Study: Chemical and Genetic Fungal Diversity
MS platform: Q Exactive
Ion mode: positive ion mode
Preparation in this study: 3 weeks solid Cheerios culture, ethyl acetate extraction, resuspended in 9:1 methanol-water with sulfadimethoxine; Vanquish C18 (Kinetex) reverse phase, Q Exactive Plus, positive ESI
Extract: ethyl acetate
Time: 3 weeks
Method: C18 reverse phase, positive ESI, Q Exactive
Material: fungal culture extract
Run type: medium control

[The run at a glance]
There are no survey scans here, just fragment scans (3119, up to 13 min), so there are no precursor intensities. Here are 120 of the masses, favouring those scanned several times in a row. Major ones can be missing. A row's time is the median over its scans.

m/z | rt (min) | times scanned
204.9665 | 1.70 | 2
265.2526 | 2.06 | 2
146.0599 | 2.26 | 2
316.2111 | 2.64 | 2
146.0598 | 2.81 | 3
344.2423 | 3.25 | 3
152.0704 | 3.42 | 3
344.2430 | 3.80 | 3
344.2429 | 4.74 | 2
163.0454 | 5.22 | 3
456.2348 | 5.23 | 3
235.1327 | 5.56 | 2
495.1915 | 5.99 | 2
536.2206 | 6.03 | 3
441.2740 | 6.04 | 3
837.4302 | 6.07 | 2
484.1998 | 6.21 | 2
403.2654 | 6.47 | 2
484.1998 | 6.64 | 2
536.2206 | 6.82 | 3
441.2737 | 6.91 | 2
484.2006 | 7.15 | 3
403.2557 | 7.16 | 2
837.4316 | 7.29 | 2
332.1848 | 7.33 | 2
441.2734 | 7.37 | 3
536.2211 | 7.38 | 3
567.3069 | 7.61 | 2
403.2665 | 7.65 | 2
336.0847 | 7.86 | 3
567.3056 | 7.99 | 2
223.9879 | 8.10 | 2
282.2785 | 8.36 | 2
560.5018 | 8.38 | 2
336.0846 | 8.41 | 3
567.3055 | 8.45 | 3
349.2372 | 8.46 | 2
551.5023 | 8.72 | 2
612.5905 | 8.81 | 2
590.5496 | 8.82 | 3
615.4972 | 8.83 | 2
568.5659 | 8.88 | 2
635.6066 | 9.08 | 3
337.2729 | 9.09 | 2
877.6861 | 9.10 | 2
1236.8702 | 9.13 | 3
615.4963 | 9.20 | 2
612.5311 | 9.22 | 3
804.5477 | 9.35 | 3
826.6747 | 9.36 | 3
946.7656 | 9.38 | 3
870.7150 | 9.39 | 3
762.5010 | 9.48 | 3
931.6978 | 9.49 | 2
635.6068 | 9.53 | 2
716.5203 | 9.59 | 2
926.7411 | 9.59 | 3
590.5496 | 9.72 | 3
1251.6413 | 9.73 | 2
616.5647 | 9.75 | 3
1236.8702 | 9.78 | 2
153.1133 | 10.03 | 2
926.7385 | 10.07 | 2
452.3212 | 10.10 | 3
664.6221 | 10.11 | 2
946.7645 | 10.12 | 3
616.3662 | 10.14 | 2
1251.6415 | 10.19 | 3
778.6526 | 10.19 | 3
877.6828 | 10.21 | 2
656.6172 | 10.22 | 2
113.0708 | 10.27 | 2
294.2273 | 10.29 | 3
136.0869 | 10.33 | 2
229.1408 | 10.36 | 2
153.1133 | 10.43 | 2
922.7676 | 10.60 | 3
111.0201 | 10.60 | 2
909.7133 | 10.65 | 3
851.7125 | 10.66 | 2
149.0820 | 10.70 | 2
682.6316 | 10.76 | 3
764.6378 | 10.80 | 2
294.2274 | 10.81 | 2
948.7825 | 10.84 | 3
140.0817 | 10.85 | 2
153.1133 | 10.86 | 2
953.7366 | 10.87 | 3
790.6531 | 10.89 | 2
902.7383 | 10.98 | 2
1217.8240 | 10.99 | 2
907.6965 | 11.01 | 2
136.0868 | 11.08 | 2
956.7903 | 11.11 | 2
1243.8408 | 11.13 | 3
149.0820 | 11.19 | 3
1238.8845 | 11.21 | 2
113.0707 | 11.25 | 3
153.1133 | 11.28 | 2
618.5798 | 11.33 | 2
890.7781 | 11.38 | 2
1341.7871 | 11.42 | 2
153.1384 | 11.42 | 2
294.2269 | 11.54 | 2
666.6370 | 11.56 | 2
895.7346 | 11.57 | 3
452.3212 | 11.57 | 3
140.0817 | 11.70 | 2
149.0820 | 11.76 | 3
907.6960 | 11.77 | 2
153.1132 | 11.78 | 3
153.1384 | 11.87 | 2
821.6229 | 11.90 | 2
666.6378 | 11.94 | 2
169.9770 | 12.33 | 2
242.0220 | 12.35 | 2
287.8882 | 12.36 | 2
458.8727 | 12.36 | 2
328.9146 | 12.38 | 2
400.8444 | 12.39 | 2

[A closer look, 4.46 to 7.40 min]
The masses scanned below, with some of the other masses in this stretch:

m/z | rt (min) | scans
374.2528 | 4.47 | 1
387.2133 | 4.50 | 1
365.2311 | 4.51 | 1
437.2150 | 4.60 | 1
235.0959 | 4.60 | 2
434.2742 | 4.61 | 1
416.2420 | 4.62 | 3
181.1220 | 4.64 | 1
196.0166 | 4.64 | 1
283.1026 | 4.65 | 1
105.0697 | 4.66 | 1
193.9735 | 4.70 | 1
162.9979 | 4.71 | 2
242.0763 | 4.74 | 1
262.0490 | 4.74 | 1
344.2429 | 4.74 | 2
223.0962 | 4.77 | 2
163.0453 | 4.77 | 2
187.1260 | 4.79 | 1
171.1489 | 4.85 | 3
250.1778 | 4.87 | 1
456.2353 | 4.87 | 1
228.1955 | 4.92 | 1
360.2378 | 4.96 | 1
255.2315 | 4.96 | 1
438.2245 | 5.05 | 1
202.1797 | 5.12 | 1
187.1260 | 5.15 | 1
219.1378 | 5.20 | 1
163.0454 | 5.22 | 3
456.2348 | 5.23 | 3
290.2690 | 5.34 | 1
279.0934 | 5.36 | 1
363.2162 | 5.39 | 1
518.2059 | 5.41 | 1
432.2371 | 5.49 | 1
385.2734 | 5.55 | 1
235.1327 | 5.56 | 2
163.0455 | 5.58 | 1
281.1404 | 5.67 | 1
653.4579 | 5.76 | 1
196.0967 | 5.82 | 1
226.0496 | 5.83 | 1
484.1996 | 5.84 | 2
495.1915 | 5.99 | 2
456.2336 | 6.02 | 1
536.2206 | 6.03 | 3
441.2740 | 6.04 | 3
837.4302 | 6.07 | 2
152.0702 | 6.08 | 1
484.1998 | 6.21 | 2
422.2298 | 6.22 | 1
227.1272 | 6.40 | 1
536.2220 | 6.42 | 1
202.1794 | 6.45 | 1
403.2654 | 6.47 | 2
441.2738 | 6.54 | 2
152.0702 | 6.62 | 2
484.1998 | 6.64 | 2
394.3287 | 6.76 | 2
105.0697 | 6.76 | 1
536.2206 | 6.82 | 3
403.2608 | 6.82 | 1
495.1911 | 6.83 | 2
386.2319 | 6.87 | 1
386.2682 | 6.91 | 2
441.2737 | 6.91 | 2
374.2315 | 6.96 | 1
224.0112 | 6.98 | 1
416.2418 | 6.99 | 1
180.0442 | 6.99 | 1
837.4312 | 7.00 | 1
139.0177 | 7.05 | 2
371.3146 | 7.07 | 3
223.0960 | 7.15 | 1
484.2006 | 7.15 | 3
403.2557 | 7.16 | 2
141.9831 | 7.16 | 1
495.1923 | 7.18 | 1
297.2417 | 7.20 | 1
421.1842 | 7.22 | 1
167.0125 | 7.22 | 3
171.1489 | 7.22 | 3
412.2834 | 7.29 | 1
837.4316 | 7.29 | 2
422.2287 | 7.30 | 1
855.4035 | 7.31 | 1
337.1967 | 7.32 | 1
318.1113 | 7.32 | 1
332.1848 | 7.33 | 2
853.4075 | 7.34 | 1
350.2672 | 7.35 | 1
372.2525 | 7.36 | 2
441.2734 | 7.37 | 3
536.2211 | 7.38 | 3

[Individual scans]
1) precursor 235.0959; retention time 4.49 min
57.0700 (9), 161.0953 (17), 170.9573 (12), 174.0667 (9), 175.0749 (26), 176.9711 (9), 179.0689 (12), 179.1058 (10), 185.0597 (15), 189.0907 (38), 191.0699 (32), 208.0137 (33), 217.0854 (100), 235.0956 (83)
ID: Ion C13H15O4+, likely [M+H]+ of C13H14O4; structure open. Confidence 0.81.
Peak assignments: 235.0956: C13H15O4+ (precursor); 217.0854: C13H13O3+ loss of H2O; 191.0699: C11H11O3+ loss of C2H4O; 189.0907: C12H13O2+ loss of CH2O2; 185.0597: C12H9O2+; 179.1058: C11H15O2+ loss of C2O2; 175.0749: C11H11O2+ loss of C2H4O2; 161.0953: C11H13O+ loss of C2H2O3; 57.0700: C4H9+

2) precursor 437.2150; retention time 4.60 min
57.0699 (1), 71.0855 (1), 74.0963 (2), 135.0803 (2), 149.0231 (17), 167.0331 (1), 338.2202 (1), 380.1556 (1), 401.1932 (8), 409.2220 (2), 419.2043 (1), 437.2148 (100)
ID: Likely Tentoxin, CC(C)CC1NC(=O)C(C)N(C)C(=O)CNC(=O)C(=Cc2ccccc2)N(C)C1=O or a close isomer (C22H30N4O4, [M+Na]+). This scan alone may not settle the call. Confidence 0.75.
Peak assignments: 437.2148: C22H30N4NaO4+ (precursor); 419.2043: C22H28N4NaO3+ loss of H2O; 338.2202: C19H29N3NaO+ loss of C3HNO3; 149.0231: C8H5O3+; 135.0803: C9H11O+; 74.0963: C4H12N+; 71.0855: C5H11+; 57.0699: C4H9+

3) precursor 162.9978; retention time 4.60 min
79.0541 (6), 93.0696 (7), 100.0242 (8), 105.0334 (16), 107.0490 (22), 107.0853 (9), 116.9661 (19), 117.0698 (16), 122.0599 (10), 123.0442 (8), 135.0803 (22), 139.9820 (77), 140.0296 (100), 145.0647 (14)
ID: No confident match or formula.

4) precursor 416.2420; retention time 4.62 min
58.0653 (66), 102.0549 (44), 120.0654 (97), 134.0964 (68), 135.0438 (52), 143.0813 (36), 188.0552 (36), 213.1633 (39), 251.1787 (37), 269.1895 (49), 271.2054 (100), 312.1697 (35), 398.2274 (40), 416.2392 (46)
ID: Ion C24H34NO5+, likely [M+H]+ of C24H33NO5; structure open. This scan alone may not settle the call. Confidence 0.86.
Peak assignments: 416.2392: C24H34NO5+ (precursor); 271.2054: C19H27O+; 269.1895: C19H25O+; 251.1787: C19H23+; 213.1633: C16H21+; 188.0552: C7H10NO5+; 135.0438: C8H7O2+; 134.0964: C9H12N+; 120.0654: C4H10NO3+; 102.0549: C4H8NO2+; 58.0653: C3H8N+

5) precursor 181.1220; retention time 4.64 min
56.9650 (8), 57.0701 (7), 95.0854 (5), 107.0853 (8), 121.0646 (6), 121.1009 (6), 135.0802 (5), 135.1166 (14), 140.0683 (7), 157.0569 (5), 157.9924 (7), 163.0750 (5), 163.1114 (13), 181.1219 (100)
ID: Tentatively Dihydroactinidiolide, CC1(C)CCCC2(C)OC(=O)C=C12 (C11H16O2, [M+H]+). Confidence 0.57.
Peak assignments: 181.1219: C11H17O2+ (precursor); 163.1114: C11H15O+ loss of H2O; 135.1166: C10H15+ loss of CH2O2; 135.0802: C9H11O+ loss of C2H6O; 121.1009: C9H13+ loss of C2H4O2; 121.0646: C8H9O+ loss of C3H8O; 107.0853: C8H11+ loss of C3H6O2; 95.0854: C7H11+ loss of C4H6O2; 57.0701: C4H9+
Candidates for C11H16O2 [M+H]+, with the chance of each: Dihydroactinidiolide, CC1(C)CCCC2(C)OC(=O)C=C12: 0.57; 6,6,8-trimethyl-2-oxabicyclo[3.3.1]non-7-en-3-one, CC1=CC(C)(C)C2CC(=O)OC1C2: 0.03; 5-(but-3-en-1-yl)-3-propylfuran-2(5H)-one, C=CCCC1C=C(CCC)C(=O)O1: 0.03; none of these: 0.37

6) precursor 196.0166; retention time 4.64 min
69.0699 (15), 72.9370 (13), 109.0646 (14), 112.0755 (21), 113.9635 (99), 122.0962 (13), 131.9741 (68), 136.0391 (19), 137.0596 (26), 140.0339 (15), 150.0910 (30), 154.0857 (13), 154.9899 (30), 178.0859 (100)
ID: No confident match or formula.

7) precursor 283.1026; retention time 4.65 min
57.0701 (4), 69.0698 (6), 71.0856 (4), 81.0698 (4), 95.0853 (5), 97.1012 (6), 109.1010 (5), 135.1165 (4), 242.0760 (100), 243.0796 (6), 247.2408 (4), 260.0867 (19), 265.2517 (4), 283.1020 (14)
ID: Fragments with one fitting formula: 69.0698 C5H9+. Ranked ion formulas (unconfirmed): C14H20ClN2S+ 0.10.

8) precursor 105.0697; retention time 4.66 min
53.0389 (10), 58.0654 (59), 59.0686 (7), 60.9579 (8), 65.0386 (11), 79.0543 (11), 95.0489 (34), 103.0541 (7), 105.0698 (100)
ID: The ion is C8H9+.

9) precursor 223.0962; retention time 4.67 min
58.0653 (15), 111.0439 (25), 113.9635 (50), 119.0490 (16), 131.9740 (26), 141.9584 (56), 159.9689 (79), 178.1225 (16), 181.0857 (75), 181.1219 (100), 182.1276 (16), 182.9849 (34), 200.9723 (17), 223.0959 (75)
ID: Ion C12H15O4+, likely [M+H]+ of C12H14O4; structure open. Much of the strong signal is not assigned to this ion.

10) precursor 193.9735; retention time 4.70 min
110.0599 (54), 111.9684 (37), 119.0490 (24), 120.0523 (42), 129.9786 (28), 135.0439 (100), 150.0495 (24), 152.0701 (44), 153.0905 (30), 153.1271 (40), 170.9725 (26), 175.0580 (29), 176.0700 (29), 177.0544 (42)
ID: No confident match or formula.

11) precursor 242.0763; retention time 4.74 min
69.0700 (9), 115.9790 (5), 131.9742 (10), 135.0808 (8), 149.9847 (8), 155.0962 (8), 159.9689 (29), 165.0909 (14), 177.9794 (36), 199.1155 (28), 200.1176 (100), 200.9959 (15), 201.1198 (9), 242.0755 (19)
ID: Unknown.

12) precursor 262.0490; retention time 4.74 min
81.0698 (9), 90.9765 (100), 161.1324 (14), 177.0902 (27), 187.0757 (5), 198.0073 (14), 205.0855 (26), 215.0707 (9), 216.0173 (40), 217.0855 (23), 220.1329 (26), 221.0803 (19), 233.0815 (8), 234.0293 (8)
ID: Reads as calcium adduct ion (CaC7H15N4O2Cl+). Confidence 0.64.

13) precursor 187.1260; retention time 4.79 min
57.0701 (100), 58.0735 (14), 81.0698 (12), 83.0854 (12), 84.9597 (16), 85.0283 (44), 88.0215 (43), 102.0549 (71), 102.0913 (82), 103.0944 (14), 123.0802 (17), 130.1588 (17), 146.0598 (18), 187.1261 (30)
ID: Tentative composition C9H19N2S+. This spectrum alone may not be enough to confirm it. Much of the strong signal is not assigned to this ion.

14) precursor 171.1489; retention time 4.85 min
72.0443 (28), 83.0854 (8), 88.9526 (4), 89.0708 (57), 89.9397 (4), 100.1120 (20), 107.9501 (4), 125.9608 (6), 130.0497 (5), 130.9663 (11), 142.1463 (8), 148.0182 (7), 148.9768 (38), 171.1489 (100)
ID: Ion C9H19N2O+, likely [M+H]+ of C9H18N2O; structure open. Confidence 0.86.
Peak assignments: 171.1489: C9H19N2O+ (precursor); 100.1120: C6H14N+ loss of C3H5NO; 89.0708: C3H9N2O+ loss of C6H10; 83.0854: C6H11+ loss of C3H8N2O; 72.0443: C3H6NO+ loss of C6H13N

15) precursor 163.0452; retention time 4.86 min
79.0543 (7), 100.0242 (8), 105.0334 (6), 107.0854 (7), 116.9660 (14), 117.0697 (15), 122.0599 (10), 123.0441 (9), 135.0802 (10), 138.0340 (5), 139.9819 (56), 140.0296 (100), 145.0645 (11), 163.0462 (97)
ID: Fragments with one fitting formula: 117.0697 C9H9+.

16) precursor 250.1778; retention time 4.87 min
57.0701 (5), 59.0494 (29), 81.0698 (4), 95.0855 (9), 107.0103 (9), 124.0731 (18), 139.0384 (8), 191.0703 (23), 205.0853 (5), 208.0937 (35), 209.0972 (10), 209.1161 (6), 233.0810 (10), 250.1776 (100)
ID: The ion is C13H25NNaO2+. This ion alone may not settle the call.

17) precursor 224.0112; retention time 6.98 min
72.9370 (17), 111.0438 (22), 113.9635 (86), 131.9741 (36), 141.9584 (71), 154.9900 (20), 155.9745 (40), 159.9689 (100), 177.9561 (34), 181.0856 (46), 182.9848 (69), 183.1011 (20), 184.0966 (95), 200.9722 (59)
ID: Reads as iron adduct ion (FeC7H10N3O2+). Confidence 0.90.

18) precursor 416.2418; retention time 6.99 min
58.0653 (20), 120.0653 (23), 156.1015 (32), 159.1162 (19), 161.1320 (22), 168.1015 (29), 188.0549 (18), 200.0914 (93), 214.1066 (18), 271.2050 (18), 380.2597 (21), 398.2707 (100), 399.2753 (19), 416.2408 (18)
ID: Ion C24H34NO5+, likely [M+H]+ of C24H33NO5; structure open. Confidence 0.78.
Peak assignments: 416.2408: C24H34NO5+ (precursor); 271.2050: C19H27O+; 214.1066: C10H16NO4+; 200.0914: C9H14NO4+; 188.0549: C7H10NO5+; 168.1015: C9H14NO2+; 161.1320: C12H17+; 159.1162: C12H15+; 156.1015: C8H14NO2+; 120.0653: C4H10NO3+; 58.0653: C3H8N+

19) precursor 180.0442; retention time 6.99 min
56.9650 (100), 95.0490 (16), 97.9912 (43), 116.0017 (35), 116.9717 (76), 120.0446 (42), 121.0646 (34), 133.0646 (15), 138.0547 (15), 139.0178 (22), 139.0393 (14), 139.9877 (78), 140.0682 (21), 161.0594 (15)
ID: Not annotated.

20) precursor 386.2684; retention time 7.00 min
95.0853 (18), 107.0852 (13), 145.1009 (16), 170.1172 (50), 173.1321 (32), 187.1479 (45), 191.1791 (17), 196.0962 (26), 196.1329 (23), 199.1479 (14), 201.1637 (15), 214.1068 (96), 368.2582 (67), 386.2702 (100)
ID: Ion C24H36NO3+, likely [M+H]+ of C24H35NO3; structure open. Confidence 0.81.
Peak assignments: 386.2702: C24H36NO3+ (precursor); 368.2582: C24H34NO2+ loss of H2O; 201.1637: C15H21+; 199.1479: C15H19+; 196.1329: C11H18NO2+; 196.0962: C10H14NO3+; 191.1791: C14H23+; 187.1479: C14H19+; 173.1321: C13H17+; 170.1172: C9H16NO2+; 145.1009: C11H13+; 107.0852: C8H11+; 95.0853: C7H11+

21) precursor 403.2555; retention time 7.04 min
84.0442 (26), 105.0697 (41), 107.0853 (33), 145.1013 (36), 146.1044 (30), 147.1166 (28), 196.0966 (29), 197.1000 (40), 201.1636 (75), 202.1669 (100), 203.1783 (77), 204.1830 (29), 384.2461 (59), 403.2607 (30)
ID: Fragments with one fitting formula: 147.1166 C11H15+, 145.1013 C11H13+, 107.0853 C8H11+, 105.0697 C8H9+, 84.0442 C4H6NO+. Often a marker: 84.0442 (glutamate or glutamine fragment); isomers are possible.

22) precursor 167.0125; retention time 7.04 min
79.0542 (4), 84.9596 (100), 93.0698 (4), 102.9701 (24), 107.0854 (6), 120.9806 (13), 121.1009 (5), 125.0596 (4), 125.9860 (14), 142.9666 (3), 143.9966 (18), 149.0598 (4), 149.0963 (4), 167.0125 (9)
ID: Reads as inorganic or metal-containing ion. Confidence 0.80.

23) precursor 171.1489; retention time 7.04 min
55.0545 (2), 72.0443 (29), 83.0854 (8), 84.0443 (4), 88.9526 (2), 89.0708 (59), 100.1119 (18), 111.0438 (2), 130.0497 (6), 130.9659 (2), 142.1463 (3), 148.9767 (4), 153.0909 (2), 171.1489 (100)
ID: Tentatively 3-Cyclohexyl-1,1-dimethylurea, CN(C)C(=O)NC1CCCCC1 (C9H18N2O, [M+H]+). Confidence 0.63.
Peak assignments: 171.1489: C9H19N2O+ (precursor); 100.1119: C6H14N+ loss of C3H5NO; 89.0708: C3H9N2O+ loss of C6H10; 84.0443: C4H6NO+ loss of C5H13N; 83.0854: C6H11+ loss of C3H8N2O; 72.0443: C3H6NO+ loss of C6H13N; 55.0545: C4H7+
Candidates for C9H18N2O [M+H]+, with the chance of each: 3-Cyclohexyl-1,1-dimethylurea, CN(C)C(=O)NC1CCCCC1: 0.63; none of these: 0.37

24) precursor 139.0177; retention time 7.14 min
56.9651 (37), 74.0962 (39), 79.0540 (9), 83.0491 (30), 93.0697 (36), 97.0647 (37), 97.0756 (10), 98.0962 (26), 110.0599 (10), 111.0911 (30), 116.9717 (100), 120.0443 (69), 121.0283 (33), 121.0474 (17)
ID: Not annotated.

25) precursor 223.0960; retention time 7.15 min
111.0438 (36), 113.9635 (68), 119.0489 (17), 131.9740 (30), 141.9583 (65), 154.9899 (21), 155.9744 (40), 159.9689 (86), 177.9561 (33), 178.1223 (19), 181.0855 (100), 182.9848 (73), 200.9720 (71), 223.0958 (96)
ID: Ion C12H15O4+, likely [M+H]+ of C12H14O4; structure open. Much of the strong signal is not assigned to this ion.

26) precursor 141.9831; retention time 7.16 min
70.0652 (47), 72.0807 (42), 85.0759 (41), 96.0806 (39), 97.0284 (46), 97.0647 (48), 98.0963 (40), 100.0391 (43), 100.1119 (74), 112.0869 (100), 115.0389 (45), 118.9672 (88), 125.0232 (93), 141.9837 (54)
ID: Unknown.

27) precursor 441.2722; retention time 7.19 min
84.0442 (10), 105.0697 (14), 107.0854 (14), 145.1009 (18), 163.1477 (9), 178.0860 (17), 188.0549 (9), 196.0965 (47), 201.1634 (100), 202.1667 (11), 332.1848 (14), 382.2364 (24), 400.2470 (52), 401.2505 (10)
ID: Tentative composition C26H37N2O4+. This ion alone may not settle the call. Confidence 0.60.
Peak assignments: 400.2470: C24H34NO4+ loss of C2H3N; 382.2364: C24H32NO3+ loss of C2H5NO; 332.1848: C19H26NO4+; 201.1634: C15H21+; 196.0965: C10H14NO3+; 178.0860: C10H12NO2+; 163.1477: C12H19+; 145.1009: C11H13+; 107.0854: C8H11+; 105.0697: C8H9+; 84.0442: C4H6NO+

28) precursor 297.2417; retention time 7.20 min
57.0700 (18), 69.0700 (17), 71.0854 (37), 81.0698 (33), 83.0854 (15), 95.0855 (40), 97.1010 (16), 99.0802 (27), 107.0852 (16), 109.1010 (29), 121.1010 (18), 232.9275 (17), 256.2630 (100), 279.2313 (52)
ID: The ion is C18H33O3+. May be an in-source fragment. Confidence 1.00.
Peak assignments: 279.2313: C18H31O2+ loss of H2O; 121.1010: C9H13+; 109.1010: C8H13+; 107.0852: C8H11+; 99.0802: C6H11O+; 97.1010: C7H13+; 95.0855: C7H11+; 83.0854: C6H11+; 81.0698: C6H9+; 71.0854: C5H11+; 69.0700: C5H9+; 57.0700: C4H9+

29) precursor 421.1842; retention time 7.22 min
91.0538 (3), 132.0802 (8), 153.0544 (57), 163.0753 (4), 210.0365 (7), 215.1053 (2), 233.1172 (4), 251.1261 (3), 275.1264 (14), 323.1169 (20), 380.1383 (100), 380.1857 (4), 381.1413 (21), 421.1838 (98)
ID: Ion C22H29O8+, likely [M+H]+ of C22H28O8; structure open.

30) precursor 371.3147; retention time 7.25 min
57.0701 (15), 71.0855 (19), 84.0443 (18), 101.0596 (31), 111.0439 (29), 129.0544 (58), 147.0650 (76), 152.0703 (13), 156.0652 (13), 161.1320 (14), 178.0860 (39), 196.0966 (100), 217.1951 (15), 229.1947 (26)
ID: Tentative composition C22H43O4+. Confidence 0.88.
Peak assignments: 161.1320: C12H17+; 147.0650: C6H11O4+; 129.0544: C6H9O3+; 111.0439: C6H7O2+; 101.0596: C5H9O2+; 71.0855: C5H11+; 57.0701: C4H9+

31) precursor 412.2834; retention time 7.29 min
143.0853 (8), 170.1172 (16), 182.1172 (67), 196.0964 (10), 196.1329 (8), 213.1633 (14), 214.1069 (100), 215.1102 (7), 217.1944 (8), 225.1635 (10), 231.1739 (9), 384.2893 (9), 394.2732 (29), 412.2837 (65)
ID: The ion is C26H38NO3+. Confidence 0.99.
Peak assignments: 412.2837: C26H38NO3+ (precursor); 394.2732: C26H36NO2+ loss of H2O; 384.2893: C25H38NO2+ loss of CO; 231.1739: C16H23O+; 225.1635: C17H21+; 217.1944: C16H25+; 213.1633: C16H21+; 196.1329: C11H18NO2+; 196.0964: C10H14NO3+; 182.1172: C10H16NO2+; 170.1172: C9H16NO2+; 143.0853: C11H11+

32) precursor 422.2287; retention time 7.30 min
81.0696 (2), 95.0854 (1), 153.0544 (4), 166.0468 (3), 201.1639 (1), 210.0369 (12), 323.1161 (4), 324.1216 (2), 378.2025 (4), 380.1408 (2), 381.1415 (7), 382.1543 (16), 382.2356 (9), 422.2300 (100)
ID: Tentative composition C24H33NNaO4+. This scan alone may not settle the call.

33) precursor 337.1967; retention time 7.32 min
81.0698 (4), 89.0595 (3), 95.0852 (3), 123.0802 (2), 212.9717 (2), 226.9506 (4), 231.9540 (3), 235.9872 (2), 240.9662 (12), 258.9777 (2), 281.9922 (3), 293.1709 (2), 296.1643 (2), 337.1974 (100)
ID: Fragments with one fitting formula: 123.0802 C8H11O+, 95.0852 C7H11+, 89.0595 C4H9O2+, 81.0698 C6H9+. Often a marker: 89.0595 (polyethylene glycol unit); isomers are possible.

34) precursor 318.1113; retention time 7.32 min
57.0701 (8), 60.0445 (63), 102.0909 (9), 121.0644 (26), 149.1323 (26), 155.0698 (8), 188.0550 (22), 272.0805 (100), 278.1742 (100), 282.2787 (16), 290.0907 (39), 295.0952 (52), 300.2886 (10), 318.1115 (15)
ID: Fragments with one fitting formula: 155.0698 C8H11O3+, 149.1323 C11H17+, 121.0644 C8H9O+, 102.0909 C5H12NO+, 60.0445 C2H6NO+, 57.0701 C4H9+.

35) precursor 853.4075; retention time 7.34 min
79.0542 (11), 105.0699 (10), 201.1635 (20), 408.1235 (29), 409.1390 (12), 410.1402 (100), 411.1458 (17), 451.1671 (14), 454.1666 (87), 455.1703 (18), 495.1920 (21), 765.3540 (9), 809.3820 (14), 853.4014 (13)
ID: Fragments with one fitting formula: 105.0699 C8H9+, 79.0542 C6H7+.

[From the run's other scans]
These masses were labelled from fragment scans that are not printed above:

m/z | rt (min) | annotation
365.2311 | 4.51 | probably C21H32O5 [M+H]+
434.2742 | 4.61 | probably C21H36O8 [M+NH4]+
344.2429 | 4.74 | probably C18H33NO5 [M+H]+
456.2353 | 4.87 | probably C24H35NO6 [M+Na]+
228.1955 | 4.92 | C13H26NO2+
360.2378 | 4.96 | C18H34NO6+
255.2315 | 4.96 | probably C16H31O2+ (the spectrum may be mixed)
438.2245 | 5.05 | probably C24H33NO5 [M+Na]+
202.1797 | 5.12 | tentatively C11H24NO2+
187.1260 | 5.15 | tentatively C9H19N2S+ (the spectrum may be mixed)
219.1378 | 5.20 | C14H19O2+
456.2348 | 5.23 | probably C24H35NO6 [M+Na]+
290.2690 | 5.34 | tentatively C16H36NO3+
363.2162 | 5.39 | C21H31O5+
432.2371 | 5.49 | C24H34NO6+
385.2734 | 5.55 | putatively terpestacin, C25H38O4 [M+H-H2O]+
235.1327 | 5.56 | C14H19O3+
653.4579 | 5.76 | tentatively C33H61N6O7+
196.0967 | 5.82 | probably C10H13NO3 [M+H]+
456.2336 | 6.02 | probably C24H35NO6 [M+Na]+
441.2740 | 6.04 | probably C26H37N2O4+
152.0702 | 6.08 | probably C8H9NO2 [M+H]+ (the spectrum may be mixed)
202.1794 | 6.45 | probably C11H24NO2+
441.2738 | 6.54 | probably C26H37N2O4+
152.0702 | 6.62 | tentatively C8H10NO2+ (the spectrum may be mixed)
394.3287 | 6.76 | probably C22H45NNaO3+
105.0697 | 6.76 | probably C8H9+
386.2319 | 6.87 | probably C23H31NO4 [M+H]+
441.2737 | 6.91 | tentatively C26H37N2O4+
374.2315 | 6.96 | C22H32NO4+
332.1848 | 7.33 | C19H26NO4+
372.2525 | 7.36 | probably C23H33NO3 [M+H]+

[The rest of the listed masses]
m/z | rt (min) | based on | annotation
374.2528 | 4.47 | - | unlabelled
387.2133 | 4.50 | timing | probably [M+Na]+ of the molecule that gives 365.2311 (C21H32O5)
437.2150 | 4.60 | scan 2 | likely Tentoxin or an isomer, C22H30N4O4 [M+Na]+
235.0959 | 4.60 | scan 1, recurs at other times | probably C13H14O4 [M+H]+ (perhaps background, or a peak's tail)
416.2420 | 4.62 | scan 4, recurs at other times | probably C24H33NO5 [M+H]+ (perhaps background, or a peak's tail)
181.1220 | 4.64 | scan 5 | tentatively Dihydroactinidiolide, C11H16O2 [M+H]+
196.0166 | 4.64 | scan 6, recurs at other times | unlabelled (perhaps background, or a peak's tail)
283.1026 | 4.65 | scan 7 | unlabelled
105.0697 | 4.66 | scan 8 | probably C8H9+
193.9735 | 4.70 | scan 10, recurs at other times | unlabelled (perhaps background, or a peak's tail)
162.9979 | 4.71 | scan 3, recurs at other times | unlabelled (perhaps background, or a peak's tail)
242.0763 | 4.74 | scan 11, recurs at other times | unlabelled (perhaps background, or a peak's tail)
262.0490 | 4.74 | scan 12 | probably a calcium adduct ion
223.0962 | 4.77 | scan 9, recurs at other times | probably C12H14O4 [M+H]+ (the spectrum may be mixed) (perhaps background, or a peak's tail)
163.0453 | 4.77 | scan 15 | unlabelled
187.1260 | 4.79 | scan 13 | tentatively C9H19N2S+ (the spectrum may be mixed)
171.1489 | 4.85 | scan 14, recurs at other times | probably C9H18N2O [M+H]+ (perhaps background, or a peak's tail)
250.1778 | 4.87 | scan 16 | probably C13H25NNaO2+
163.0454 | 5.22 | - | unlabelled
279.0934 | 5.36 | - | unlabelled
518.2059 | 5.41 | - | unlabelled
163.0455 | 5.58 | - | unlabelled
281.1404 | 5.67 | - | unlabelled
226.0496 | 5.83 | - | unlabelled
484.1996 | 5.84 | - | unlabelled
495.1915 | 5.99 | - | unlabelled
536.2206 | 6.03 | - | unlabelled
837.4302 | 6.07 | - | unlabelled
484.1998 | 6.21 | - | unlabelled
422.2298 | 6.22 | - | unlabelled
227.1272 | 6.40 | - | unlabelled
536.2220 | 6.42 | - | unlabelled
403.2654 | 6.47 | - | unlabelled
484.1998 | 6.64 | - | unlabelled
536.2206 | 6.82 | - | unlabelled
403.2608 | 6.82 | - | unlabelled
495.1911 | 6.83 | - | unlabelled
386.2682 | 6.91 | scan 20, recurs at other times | probably C24H35NO3 [M+H]+ (perhaps background, or a peak's tail)
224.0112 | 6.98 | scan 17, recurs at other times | probably an iron adduct ion (perhaps background, or a peak's tail)
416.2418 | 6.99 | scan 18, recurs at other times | probably C24H33NO5 [M+H]+ (perhaps background, or a peak's tail)
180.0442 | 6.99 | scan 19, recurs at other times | unlabelled (perhaps background, or a peak's tail)
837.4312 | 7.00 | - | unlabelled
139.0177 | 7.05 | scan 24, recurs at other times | unlabelled (perhaps background, or a peak's tail)
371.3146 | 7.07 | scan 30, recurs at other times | tentatively C22H43O4+ (perhaps background, or a peak's tail)
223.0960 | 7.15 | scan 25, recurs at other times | probably C12H14O4 [M+H]+ (the spectrum may be mixed) (perhaps background, or a peak's tail)
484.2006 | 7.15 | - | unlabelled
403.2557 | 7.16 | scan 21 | unlabelled
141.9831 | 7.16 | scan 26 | unlabelled
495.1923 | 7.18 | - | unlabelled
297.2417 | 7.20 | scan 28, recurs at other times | C18H33O3+ (perhaps background, or a peak's tail)
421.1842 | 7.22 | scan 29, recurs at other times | probably C22H28O8 [M+H]+ (perhaps background, or a peak's tail)
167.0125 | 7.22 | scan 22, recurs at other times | probably an inorganic or metal-containing ion (perhaps background, or a peak's tail)
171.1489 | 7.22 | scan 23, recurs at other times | tentatively 3-Cyclohexyl-1,1-dimethylurea, C9H18N2O [M+H]+ (perhaps background, or a peak's tail)
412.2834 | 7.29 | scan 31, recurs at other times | C26H38NO3+ (perhaps background, or a peak's tail)
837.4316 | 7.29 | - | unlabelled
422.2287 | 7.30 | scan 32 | tentatively C24H33NNaO4+
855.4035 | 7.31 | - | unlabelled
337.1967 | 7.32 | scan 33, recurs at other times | unlabelled (perhaps background, or a peak's tail)
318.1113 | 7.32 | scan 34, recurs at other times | unlabelled (perhaps background, or a peak's tail)
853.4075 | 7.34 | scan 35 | unlabelled
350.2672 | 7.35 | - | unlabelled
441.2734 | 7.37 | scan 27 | tentatively C26H37N2O4+
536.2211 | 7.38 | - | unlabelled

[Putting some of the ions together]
- At 4.51 min, 2 masses probably come from one molecule, C21H32O5: 365.2311 [M+H]+ and 387.2133 [M+Na]+.